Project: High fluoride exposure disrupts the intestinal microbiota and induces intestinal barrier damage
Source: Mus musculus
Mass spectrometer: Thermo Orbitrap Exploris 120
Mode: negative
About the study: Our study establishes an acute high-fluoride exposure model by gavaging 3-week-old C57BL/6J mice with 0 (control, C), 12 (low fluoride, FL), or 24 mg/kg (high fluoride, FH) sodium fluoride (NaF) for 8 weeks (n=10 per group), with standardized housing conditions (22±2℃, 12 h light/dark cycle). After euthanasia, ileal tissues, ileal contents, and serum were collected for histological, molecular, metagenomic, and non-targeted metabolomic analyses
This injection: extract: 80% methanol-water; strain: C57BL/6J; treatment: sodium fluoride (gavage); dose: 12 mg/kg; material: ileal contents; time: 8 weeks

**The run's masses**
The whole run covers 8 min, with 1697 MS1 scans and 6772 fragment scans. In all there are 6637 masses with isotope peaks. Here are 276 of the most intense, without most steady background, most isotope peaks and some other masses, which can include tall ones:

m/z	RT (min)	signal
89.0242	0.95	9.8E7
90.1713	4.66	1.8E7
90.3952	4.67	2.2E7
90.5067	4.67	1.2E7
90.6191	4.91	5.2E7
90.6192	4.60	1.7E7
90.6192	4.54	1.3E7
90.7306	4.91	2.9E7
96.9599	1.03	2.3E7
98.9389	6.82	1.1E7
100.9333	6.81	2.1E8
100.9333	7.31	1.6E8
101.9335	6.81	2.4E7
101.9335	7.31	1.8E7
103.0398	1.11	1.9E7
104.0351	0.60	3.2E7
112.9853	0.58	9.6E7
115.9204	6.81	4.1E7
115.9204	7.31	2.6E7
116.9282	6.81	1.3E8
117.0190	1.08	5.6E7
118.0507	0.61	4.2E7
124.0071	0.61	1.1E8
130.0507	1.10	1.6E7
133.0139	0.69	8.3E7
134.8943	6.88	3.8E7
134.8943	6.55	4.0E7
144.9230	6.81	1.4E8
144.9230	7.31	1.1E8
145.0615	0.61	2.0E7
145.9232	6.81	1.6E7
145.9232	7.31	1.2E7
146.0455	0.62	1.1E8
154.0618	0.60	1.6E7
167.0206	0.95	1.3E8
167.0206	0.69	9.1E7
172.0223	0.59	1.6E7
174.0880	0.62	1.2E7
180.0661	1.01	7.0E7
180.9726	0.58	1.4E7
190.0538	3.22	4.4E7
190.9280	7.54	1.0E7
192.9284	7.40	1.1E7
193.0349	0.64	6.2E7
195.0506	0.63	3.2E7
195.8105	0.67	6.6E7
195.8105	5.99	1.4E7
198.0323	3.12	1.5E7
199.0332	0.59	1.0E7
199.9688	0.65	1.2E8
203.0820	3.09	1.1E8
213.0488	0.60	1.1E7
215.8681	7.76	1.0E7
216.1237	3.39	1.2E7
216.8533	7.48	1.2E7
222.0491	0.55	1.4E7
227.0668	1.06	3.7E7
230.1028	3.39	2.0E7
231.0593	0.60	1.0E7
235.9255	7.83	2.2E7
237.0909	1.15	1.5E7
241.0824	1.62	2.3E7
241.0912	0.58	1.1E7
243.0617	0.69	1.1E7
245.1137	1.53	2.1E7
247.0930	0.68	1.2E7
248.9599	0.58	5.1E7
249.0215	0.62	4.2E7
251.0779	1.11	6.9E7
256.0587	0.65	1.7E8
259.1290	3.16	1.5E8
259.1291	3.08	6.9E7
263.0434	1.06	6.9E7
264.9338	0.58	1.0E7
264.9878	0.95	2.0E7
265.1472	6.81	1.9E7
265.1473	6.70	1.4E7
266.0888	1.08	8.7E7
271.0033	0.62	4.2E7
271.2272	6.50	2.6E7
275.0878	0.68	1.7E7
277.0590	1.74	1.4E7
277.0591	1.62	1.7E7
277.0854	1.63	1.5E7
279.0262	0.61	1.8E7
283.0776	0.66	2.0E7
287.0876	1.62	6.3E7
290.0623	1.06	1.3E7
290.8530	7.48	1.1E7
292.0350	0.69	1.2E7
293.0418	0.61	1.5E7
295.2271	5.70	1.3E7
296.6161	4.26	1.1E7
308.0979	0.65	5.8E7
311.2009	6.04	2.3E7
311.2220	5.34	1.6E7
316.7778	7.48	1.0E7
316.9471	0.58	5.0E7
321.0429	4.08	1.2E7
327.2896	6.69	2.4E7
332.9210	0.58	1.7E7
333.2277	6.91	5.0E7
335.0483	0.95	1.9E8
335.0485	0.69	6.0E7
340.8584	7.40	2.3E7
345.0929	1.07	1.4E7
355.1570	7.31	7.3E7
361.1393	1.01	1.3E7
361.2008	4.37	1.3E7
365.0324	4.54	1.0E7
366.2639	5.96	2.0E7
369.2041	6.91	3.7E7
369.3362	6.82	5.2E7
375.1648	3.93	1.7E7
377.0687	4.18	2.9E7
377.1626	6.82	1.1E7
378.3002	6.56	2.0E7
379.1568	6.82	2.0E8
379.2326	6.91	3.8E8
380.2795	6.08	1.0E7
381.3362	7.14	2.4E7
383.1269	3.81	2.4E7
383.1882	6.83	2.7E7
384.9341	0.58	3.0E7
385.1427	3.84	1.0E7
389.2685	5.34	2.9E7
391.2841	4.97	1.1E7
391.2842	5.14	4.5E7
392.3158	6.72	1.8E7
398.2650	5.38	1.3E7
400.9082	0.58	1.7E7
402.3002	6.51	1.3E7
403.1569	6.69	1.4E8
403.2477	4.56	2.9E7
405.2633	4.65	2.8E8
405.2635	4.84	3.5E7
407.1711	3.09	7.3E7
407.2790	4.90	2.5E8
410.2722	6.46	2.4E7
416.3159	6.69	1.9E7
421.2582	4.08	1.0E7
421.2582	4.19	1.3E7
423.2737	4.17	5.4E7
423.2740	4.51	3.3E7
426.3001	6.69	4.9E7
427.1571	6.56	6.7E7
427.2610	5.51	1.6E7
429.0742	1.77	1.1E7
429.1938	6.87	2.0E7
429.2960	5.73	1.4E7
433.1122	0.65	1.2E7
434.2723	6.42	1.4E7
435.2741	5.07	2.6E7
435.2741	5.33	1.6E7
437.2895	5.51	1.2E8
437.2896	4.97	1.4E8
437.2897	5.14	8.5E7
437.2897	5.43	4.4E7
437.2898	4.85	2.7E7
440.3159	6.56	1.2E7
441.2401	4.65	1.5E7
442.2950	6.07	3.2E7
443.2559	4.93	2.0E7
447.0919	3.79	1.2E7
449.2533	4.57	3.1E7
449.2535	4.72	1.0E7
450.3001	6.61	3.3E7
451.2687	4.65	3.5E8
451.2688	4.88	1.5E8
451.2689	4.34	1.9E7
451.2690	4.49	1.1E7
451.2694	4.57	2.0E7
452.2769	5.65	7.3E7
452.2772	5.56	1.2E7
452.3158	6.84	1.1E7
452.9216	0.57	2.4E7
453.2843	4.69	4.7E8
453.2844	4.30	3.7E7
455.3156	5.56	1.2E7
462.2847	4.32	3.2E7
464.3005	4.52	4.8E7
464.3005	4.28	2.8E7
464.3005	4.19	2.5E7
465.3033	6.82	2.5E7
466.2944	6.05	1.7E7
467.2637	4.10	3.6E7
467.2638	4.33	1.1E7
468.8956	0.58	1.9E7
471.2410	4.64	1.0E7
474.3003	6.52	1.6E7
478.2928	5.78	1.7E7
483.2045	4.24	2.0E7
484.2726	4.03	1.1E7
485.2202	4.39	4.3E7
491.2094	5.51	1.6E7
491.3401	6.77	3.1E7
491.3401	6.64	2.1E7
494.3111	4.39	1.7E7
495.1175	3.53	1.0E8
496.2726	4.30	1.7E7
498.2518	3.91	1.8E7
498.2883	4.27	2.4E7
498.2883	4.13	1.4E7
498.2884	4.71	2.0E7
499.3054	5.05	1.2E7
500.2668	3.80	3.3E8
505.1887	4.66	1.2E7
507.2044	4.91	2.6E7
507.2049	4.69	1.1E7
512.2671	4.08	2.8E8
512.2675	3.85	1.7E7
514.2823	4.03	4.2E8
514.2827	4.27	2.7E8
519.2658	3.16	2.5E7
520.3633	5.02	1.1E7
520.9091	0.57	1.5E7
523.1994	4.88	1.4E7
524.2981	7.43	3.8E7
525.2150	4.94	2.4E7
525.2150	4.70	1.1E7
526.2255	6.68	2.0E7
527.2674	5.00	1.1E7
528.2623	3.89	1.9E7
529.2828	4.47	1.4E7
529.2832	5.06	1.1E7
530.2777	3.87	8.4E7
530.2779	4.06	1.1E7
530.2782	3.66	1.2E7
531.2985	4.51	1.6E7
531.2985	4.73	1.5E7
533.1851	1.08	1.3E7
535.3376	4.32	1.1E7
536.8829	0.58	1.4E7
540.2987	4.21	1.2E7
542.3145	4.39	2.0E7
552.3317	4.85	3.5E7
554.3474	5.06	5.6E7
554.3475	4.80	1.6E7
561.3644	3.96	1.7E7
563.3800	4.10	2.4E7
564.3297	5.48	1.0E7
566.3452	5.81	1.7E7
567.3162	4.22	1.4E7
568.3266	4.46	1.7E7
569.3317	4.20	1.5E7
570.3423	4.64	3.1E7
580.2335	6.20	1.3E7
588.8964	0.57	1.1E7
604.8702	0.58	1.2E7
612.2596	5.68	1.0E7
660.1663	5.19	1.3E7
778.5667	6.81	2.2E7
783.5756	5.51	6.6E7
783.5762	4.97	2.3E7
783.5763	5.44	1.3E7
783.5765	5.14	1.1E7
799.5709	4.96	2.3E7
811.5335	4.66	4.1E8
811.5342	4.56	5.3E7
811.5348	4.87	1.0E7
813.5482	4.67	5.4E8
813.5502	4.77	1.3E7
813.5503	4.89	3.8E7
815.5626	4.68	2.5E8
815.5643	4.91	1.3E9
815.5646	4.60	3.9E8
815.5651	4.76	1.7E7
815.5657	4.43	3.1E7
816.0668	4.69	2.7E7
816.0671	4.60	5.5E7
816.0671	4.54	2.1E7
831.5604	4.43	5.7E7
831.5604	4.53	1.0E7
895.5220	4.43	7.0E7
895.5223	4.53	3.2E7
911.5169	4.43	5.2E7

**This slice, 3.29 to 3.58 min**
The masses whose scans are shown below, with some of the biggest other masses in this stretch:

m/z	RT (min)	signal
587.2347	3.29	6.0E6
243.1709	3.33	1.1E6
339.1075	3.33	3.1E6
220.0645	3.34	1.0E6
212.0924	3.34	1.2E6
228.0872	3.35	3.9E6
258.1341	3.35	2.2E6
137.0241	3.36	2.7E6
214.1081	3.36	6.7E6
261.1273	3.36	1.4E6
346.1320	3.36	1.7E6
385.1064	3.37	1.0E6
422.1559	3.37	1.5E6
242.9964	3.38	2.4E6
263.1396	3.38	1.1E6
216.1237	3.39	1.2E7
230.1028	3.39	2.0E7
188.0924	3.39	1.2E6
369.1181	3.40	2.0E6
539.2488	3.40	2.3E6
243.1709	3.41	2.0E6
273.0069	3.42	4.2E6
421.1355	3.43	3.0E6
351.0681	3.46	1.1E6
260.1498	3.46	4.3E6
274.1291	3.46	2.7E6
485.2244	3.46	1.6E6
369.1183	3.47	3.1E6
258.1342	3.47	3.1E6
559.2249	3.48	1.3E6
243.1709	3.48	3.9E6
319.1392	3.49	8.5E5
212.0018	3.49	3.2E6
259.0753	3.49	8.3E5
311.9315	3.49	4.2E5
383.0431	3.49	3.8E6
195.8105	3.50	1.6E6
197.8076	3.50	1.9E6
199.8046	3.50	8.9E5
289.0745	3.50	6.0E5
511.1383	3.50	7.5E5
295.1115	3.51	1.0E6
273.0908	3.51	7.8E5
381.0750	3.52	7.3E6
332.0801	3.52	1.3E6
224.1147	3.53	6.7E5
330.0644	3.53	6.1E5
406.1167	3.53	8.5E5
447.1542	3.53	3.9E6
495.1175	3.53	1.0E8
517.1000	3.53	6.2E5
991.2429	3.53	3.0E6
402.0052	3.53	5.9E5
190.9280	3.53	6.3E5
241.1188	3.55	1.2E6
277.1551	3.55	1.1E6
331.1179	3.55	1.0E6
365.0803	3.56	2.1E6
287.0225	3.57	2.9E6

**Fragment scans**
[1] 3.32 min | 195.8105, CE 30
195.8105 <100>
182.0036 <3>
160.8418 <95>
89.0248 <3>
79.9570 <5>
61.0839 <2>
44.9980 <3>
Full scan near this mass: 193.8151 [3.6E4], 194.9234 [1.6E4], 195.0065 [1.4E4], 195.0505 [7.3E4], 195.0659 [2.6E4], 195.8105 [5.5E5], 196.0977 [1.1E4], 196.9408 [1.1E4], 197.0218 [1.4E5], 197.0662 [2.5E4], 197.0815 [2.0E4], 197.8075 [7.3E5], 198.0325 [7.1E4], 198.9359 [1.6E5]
Likely inorganic or metal-containing ion.

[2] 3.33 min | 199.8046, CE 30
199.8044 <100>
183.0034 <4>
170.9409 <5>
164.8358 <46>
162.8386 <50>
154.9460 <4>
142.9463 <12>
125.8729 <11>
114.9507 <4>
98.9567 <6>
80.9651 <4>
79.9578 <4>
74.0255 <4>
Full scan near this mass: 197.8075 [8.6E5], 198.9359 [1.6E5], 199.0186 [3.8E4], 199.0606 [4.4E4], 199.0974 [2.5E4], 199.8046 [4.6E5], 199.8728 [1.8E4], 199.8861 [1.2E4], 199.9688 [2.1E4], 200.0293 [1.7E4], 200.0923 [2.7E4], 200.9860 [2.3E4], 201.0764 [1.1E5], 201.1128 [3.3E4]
Likely inorganic or metal-containing ion.

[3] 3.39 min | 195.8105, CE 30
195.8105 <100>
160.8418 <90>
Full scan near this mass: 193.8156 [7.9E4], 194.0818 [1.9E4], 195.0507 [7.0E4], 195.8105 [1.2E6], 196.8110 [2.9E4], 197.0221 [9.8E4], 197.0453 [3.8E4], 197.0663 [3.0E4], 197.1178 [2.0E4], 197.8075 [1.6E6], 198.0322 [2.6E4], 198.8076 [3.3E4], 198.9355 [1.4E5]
Likely inorganic or metal-containing ion.

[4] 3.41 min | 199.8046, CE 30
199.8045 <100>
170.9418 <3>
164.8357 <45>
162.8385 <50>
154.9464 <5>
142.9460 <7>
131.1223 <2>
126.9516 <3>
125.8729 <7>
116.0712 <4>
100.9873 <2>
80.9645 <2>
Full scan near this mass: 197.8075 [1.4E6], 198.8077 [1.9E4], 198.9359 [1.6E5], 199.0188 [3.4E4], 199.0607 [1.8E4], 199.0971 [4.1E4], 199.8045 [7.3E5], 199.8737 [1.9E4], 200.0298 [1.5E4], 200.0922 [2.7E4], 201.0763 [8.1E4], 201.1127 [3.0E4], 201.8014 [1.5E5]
Likely inorganic or metal-containing ion.

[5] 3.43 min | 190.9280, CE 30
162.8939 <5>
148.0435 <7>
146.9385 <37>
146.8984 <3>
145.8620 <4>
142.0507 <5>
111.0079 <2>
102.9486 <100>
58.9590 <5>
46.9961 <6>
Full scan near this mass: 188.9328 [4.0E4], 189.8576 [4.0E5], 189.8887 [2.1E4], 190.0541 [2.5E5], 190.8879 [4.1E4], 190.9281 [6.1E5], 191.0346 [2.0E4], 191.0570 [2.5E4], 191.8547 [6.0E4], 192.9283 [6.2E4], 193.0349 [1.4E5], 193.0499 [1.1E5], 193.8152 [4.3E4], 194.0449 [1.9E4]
Likely inorganic or metal-containing ion.

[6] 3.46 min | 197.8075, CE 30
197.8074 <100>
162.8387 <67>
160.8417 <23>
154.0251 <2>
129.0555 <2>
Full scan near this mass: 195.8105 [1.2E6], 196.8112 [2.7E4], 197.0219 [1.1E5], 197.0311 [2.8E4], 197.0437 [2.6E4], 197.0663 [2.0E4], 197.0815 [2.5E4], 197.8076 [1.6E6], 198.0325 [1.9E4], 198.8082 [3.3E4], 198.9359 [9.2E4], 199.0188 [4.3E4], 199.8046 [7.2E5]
Likely inorganic or metal-containing ion. This scan alone may not settle the call.

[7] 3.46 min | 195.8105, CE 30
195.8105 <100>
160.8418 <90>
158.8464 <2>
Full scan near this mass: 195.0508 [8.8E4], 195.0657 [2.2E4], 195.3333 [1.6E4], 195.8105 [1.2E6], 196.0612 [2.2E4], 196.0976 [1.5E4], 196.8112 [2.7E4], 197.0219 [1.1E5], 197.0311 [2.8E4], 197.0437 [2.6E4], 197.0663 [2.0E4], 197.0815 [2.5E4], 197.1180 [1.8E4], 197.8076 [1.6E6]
Likely inorganic or metal-containing ion.

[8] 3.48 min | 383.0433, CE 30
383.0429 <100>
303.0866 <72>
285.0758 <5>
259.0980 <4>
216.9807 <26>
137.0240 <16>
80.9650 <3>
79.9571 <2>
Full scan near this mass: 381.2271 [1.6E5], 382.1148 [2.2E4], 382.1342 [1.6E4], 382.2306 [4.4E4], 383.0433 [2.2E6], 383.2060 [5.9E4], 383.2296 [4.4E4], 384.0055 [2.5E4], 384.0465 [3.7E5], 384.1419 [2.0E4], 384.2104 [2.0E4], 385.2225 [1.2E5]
Likely formula C16H16O9S ([M-H]-, ion C16H15O9S-). Likely class: Flavonoids.
Peak formulas, by exact mass: m/z 383.0429 precursor; m/z 303.0866 C16H15O6-; m/z 285.0758 C16H13O5-; m/z 259.0980 C15H15O4-; m/z 216.9807 C7H5O6S-; m/z 137.0240 C7H5O3-; m/z 80.9650 HO3S-

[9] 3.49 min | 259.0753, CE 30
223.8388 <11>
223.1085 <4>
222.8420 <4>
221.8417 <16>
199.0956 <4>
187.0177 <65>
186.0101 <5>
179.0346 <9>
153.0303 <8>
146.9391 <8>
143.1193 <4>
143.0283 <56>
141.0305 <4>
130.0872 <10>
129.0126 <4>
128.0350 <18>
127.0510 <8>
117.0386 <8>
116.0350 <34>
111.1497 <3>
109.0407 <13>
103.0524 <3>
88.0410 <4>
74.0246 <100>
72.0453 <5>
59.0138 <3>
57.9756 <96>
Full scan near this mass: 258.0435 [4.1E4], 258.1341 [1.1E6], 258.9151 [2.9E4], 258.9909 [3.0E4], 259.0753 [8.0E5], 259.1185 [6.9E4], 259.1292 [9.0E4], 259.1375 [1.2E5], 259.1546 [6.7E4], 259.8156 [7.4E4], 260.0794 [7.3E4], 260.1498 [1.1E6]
Best ion formula, uncertain: C10H15N2O4S-.
Peak formulas, by exact mass: m/z 187.0177 C6H7N2O3S-; m/z 179.0346 C9H7O4-; m/z 153.0303 C6H5N2O3-; m/z 143.1193 C7H15N2O-; m/z 143.0283 C5H7N2OS-; m/z 130.0872 C6H12NO2-; m/z 128.0350 C5H6NO3-; m/z 127.0510 C5H7N2O2-; m/z 116.0350 C4H6NO3-; m/z 109.0407 C5H5N2O-; m/z 74.0246 C2H4NO2-; m/z 72.0453 C3H6NO-; m/z 57.9756 CNS-

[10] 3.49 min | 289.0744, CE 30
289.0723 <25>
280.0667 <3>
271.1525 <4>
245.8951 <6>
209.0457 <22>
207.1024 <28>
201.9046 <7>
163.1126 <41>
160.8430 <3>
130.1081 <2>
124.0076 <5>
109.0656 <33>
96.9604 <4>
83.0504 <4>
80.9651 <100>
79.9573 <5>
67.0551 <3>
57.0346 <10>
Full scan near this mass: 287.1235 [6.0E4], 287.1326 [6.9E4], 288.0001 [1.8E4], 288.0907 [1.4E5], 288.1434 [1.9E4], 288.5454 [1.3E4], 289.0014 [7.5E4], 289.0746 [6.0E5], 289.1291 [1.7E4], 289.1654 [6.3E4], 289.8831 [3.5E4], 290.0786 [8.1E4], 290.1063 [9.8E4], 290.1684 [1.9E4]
Best ion formula, uncertain: C12H17O6S-.
Peak formulas, by exact mass: m/z 289.0723 precursor; m/z 209.0457 C10H9O5-; m/z 207.1024 C12H15O3-; m/z 163.1126 C11H15O-; m/z 109.0656 C7H9O-; m/z 96.9604 HO4S-; m/z 83.0504 C5H7O-; m/z 80.9651 HO3S-; m/z 57.0346 C3H5O-

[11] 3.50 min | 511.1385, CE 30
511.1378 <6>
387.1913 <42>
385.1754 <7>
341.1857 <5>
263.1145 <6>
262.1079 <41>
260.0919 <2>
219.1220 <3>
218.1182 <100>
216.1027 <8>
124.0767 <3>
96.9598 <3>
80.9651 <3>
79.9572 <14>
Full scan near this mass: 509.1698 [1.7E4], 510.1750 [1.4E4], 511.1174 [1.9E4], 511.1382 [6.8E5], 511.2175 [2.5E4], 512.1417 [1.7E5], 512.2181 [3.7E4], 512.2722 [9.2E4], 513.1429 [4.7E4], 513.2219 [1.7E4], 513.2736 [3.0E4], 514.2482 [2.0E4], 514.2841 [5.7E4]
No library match. Formula candidates: C22H27N2O10S- 0.13.

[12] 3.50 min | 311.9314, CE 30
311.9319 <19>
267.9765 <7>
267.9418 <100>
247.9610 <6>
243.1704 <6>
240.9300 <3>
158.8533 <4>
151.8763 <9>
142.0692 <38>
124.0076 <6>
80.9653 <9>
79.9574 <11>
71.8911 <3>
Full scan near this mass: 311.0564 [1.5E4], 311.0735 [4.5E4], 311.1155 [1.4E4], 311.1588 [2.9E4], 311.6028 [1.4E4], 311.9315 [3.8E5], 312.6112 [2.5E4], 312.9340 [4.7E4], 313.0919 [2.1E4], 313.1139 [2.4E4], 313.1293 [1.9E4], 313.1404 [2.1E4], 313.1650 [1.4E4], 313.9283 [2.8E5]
Likely inorganic or metal-containing ion.

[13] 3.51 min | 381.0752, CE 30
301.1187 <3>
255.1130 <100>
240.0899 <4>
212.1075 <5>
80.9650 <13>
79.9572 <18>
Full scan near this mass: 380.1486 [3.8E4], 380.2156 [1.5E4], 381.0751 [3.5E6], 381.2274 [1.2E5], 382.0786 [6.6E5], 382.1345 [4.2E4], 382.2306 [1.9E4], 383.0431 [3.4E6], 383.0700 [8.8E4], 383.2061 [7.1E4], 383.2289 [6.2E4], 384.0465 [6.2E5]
C16H17N2O7S- fits the precursor's mass; [M-H]- of C16H18N2O7S. Structure not assigned.
Peak formulas, by exact mass: m/z 255.1130 C15H15N2O2-; m/z 212.1075 C14H14NO-; m/z 80.9650 HO3S-

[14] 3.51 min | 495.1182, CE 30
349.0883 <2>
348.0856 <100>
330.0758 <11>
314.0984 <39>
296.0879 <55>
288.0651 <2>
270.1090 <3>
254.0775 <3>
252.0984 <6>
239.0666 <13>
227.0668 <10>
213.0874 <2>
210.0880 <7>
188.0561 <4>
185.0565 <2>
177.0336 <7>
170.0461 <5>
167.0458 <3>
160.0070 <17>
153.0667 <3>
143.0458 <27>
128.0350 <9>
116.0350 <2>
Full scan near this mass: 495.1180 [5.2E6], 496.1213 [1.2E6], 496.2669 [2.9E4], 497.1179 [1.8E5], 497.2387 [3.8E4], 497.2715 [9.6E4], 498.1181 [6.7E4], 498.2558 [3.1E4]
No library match. Formula candidates: C20H23N4O9S- 0.48.

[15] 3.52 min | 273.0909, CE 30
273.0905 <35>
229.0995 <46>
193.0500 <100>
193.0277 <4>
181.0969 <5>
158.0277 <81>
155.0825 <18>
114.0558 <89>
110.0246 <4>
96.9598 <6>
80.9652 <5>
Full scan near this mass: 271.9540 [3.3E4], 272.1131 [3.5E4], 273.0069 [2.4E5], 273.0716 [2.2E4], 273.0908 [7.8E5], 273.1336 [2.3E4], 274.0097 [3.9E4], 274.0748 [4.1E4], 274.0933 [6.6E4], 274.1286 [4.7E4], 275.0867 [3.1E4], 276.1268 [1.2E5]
Best ion formula, uncertain: C11H17N2O4S-.
Peak formulas, by exact mass: m/z 273.0905 precursor; m/z 193.0500 C10H9O4-; m/z 181.0969 C9H13N2O2-; m/z 158.0277 C6H8NO2S-; m/z 155.0825 C7H11N2O2-; m/z 114.0558 C5H8NO2-; m/z 110.0246 C5H4NO2-; m/z 96.9598 HO4S-; m/z 80.9652 HO3S-

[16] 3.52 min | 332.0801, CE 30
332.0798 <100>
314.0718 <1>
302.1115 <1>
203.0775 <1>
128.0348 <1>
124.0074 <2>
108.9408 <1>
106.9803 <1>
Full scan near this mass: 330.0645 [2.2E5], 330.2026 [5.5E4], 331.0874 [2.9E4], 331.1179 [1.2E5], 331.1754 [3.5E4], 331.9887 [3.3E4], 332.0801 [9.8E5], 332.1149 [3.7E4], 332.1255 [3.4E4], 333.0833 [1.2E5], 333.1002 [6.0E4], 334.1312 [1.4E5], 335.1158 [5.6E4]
Likely formula C13H19NO7S ([M-H]-, ion C13H18NO7S-).
Peak formulas, by exact mass: m/z 332.0798 precursor; m/z 203.0775 C12H13NS-•; m/z 128.0348 C5H6NO3-; m/z 124.0074 C2H6NO3S-; m/z 106.9803 C2H3O3S-

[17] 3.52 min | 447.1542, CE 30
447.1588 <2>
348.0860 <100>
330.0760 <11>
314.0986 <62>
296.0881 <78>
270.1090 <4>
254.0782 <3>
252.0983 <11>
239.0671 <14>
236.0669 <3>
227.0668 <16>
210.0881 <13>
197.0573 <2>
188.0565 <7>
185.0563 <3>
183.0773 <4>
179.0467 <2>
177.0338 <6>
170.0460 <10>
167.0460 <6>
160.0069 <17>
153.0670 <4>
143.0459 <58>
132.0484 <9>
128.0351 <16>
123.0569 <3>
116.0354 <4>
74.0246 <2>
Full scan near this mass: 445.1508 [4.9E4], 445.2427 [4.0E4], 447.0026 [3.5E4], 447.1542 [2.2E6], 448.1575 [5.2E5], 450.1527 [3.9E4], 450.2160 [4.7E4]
Best ion formula, uncertain: C17H27N4O8S-.
Peak formulas, by exact mass: m/z 447.1588 precursor; m/z 348.0860 C12H18N3O7S-; m/z 330.0760 C12H16N3O6S-; m/z 314.0986 C12H16N3O7-; m/z 296.0881 C12H14N3O6-; m/z 270.1090 C11H16N3O5-; m/z 252.0983 C11H14N3O4-; m/z 239.0671 C10H11N2O5-; m/z 227.0668 C9H11N2O5-; m/z 210.0881 C9H12N3O3-; m/z 188.0565 C7H10NO5-; m/z 170.0460 C7H8NO4-; m/z 167.0460 C7H7N2O3-; m/z 160.0069 C5H6NO3S-; m/z 153.0670 C7H9N2O2-; m/z 143.0459 C5H7N2O3-; m/z 132.0484 C5H10NOS-; m/z 128.0351 C5H6NO3-

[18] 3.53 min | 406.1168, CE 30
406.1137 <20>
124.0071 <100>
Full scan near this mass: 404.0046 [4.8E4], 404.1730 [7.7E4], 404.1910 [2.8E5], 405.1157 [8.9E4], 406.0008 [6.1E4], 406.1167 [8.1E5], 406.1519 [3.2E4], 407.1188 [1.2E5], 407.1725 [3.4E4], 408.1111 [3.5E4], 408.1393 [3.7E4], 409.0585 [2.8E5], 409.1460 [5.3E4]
Best ion formula, uncertain: C16H24NO9S-.
Peak formulas, by exact mass: m/z 406.1137 precursor; m/z 124.0071 C2H6NO3S-

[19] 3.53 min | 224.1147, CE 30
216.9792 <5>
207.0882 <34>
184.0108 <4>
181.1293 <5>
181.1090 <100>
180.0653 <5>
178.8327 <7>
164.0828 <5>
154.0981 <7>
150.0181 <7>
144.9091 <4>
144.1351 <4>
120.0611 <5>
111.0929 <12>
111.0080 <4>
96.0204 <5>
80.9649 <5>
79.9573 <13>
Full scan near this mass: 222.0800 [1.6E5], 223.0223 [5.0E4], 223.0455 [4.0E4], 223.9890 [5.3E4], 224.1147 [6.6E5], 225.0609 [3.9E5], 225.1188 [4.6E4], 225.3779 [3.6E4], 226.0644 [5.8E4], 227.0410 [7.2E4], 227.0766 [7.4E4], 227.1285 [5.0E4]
Likely formula C9H15N5O2 ([M-H]-, ion C9H14N5O2-).
Peak formulas, by exact mass: m/z 207.0882 C9H11N4O2-; m/z 181.1090 C8H13N4O-; m/z 164.0828 C8H10N3O-; m/z 154.0981 C7H12N3O-; m/z 111.0929 C6H11N2-; m/z 96.0204 C3H2N3O-

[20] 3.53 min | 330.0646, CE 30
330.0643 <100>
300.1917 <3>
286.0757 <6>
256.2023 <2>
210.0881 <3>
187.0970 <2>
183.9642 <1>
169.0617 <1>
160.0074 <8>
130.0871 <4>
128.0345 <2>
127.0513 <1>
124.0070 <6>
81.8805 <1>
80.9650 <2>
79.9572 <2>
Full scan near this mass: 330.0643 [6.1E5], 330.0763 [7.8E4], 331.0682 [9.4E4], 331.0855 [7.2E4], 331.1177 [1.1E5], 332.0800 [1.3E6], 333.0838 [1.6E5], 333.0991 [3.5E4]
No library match. No formula scored well. Precursor loses CO2 to 286.0757.

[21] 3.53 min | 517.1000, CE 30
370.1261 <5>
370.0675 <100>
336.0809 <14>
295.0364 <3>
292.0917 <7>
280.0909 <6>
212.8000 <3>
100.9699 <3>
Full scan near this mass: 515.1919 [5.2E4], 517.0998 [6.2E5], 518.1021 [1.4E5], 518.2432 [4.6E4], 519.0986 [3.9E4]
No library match. Formula candidates: C26H21N4O4S2- 0.27.

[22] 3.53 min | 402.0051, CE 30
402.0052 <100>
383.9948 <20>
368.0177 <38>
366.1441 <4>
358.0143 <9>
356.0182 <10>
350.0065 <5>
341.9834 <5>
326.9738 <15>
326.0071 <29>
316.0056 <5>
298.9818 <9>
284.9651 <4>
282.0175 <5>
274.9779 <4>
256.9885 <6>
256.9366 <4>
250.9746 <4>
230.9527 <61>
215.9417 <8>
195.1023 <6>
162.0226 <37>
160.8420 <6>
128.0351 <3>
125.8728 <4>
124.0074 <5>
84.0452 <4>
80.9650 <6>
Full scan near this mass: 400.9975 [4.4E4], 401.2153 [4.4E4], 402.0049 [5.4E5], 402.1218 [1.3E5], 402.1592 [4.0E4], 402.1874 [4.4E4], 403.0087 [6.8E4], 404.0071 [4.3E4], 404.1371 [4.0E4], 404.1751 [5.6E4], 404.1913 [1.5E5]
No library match. No formula scored well. Precursor loses H2O to 383.9948, H2S to 368.0177, CO2 to 358.0143, C2H5NO2 to 326.9738.

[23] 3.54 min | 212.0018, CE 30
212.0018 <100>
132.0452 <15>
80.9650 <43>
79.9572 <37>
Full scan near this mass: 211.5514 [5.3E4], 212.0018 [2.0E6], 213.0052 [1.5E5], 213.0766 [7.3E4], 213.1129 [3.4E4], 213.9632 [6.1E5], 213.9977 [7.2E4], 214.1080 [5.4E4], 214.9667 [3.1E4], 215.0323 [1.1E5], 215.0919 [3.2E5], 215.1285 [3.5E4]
[M-H]- of C8H7NO4S; best candidate, uncertain: Indoxyl sulfate, O=S(=O)(O)Oc1c[nH]c2ccccc12. Likely class: Organic sulfuric acids and derivatives.
Candidates for C8H7NO4S [M-H]-, with the chance of each: Indoxyl sulfate, O=S(=O)(O)Oc1c[nH]c2ccccc12 65%; O=S(=O)(O)Oc1ccc2[nH]ccc2c1 (in silico) 3%; not listed 32%
Peak formulas, by exact mass: m/z 212.0018 precursor; m/z 132.0452 C8H6NO-; m/z 80.9650 HO3S-

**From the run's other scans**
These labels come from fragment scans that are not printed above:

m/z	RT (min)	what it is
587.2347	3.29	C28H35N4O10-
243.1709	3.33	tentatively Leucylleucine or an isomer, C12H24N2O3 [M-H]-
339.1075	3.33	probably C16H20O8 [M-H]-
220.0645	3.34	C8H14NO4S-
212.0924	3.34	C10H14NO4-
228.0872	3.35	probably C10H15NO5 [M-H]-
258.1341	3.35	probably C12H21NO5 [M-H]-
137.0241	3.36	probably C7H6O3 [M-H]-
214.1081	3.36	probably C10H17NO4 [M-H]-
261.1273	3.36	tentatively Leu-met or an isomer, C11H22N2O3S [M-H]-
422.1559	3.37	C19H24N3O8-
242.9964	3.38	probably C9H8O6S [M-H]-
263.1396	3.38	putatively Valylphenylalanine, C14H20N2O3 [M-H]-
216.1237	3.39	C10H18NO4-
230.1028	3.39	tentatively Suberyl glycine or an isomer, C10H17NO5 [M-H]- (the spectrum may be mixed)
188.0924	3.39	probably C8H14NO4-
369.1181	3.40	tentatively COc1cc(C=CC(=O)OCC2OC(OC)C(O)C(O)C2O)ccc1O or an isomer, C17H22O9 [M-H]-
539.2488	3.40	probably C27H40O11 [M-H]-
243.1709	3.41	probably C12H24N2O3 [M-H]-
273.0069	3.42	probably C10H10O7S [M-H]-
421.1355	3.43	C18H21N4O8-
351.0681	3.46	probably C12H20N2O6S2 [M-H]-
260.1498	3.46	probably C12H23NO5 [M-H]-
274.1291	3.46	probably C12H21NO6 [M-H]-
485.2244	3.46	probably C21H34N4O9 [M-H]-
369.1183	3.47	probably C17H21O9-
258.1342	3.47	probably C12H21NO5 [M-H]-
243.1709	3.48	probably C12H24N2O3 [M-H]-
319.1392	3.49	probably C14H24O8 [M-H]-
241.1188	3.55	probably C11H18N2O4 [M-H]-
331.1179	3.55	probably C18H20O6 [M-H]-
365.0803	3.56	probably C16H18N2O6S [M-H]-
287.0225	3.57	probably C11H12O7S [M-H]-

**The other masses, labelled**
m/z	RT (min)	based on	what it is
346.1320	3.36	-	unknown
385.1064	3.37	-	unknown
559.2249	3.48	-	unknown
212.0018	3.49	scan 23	tentatively Indoxyl sulfate, C8H7NO4S [M-H]-
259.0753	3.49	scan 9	tentatively C10H15N2O4S-
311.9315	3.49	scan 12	probably an inorganic or metal-containing ion
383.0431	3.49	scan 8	probably C16H16O9S [M-H]-
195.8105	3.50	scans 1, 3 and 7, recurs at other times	probably an inorganic or metal-containing ion (perhaps background, or a peak's tail)
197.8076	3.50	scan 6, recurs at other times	probably an inorganic or metal-containing ion (perhaps background, or a peak's tail)
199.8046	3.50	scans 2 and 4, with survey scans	probably an isotope peak of 197.8076
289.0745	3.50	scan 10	tentatively C12H17O6S-
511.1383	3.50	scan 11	unknown
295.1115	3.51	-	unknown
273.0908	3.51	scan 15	tentatively C11H17N2O4S-
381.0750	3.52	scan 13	probably C16H18N2O7S [M-H]-
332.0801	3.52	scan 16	probably C13H19NO7S [M-H]-
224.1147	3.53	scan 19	probably C9H15N5O2 [M-H]-
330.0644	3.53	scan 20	unknown
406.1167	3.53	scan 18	tentatively C16H24NO9S-
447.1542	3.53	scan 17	tentatively C17H27N4O8S-
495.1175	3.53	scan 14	unknown
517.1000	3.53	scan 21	unknown
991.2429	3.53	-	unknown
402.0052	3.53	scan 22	unknown
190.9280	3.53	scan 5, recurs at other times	probably an inorganic or metal-containing ion (perhaps background, or a peak's tail)
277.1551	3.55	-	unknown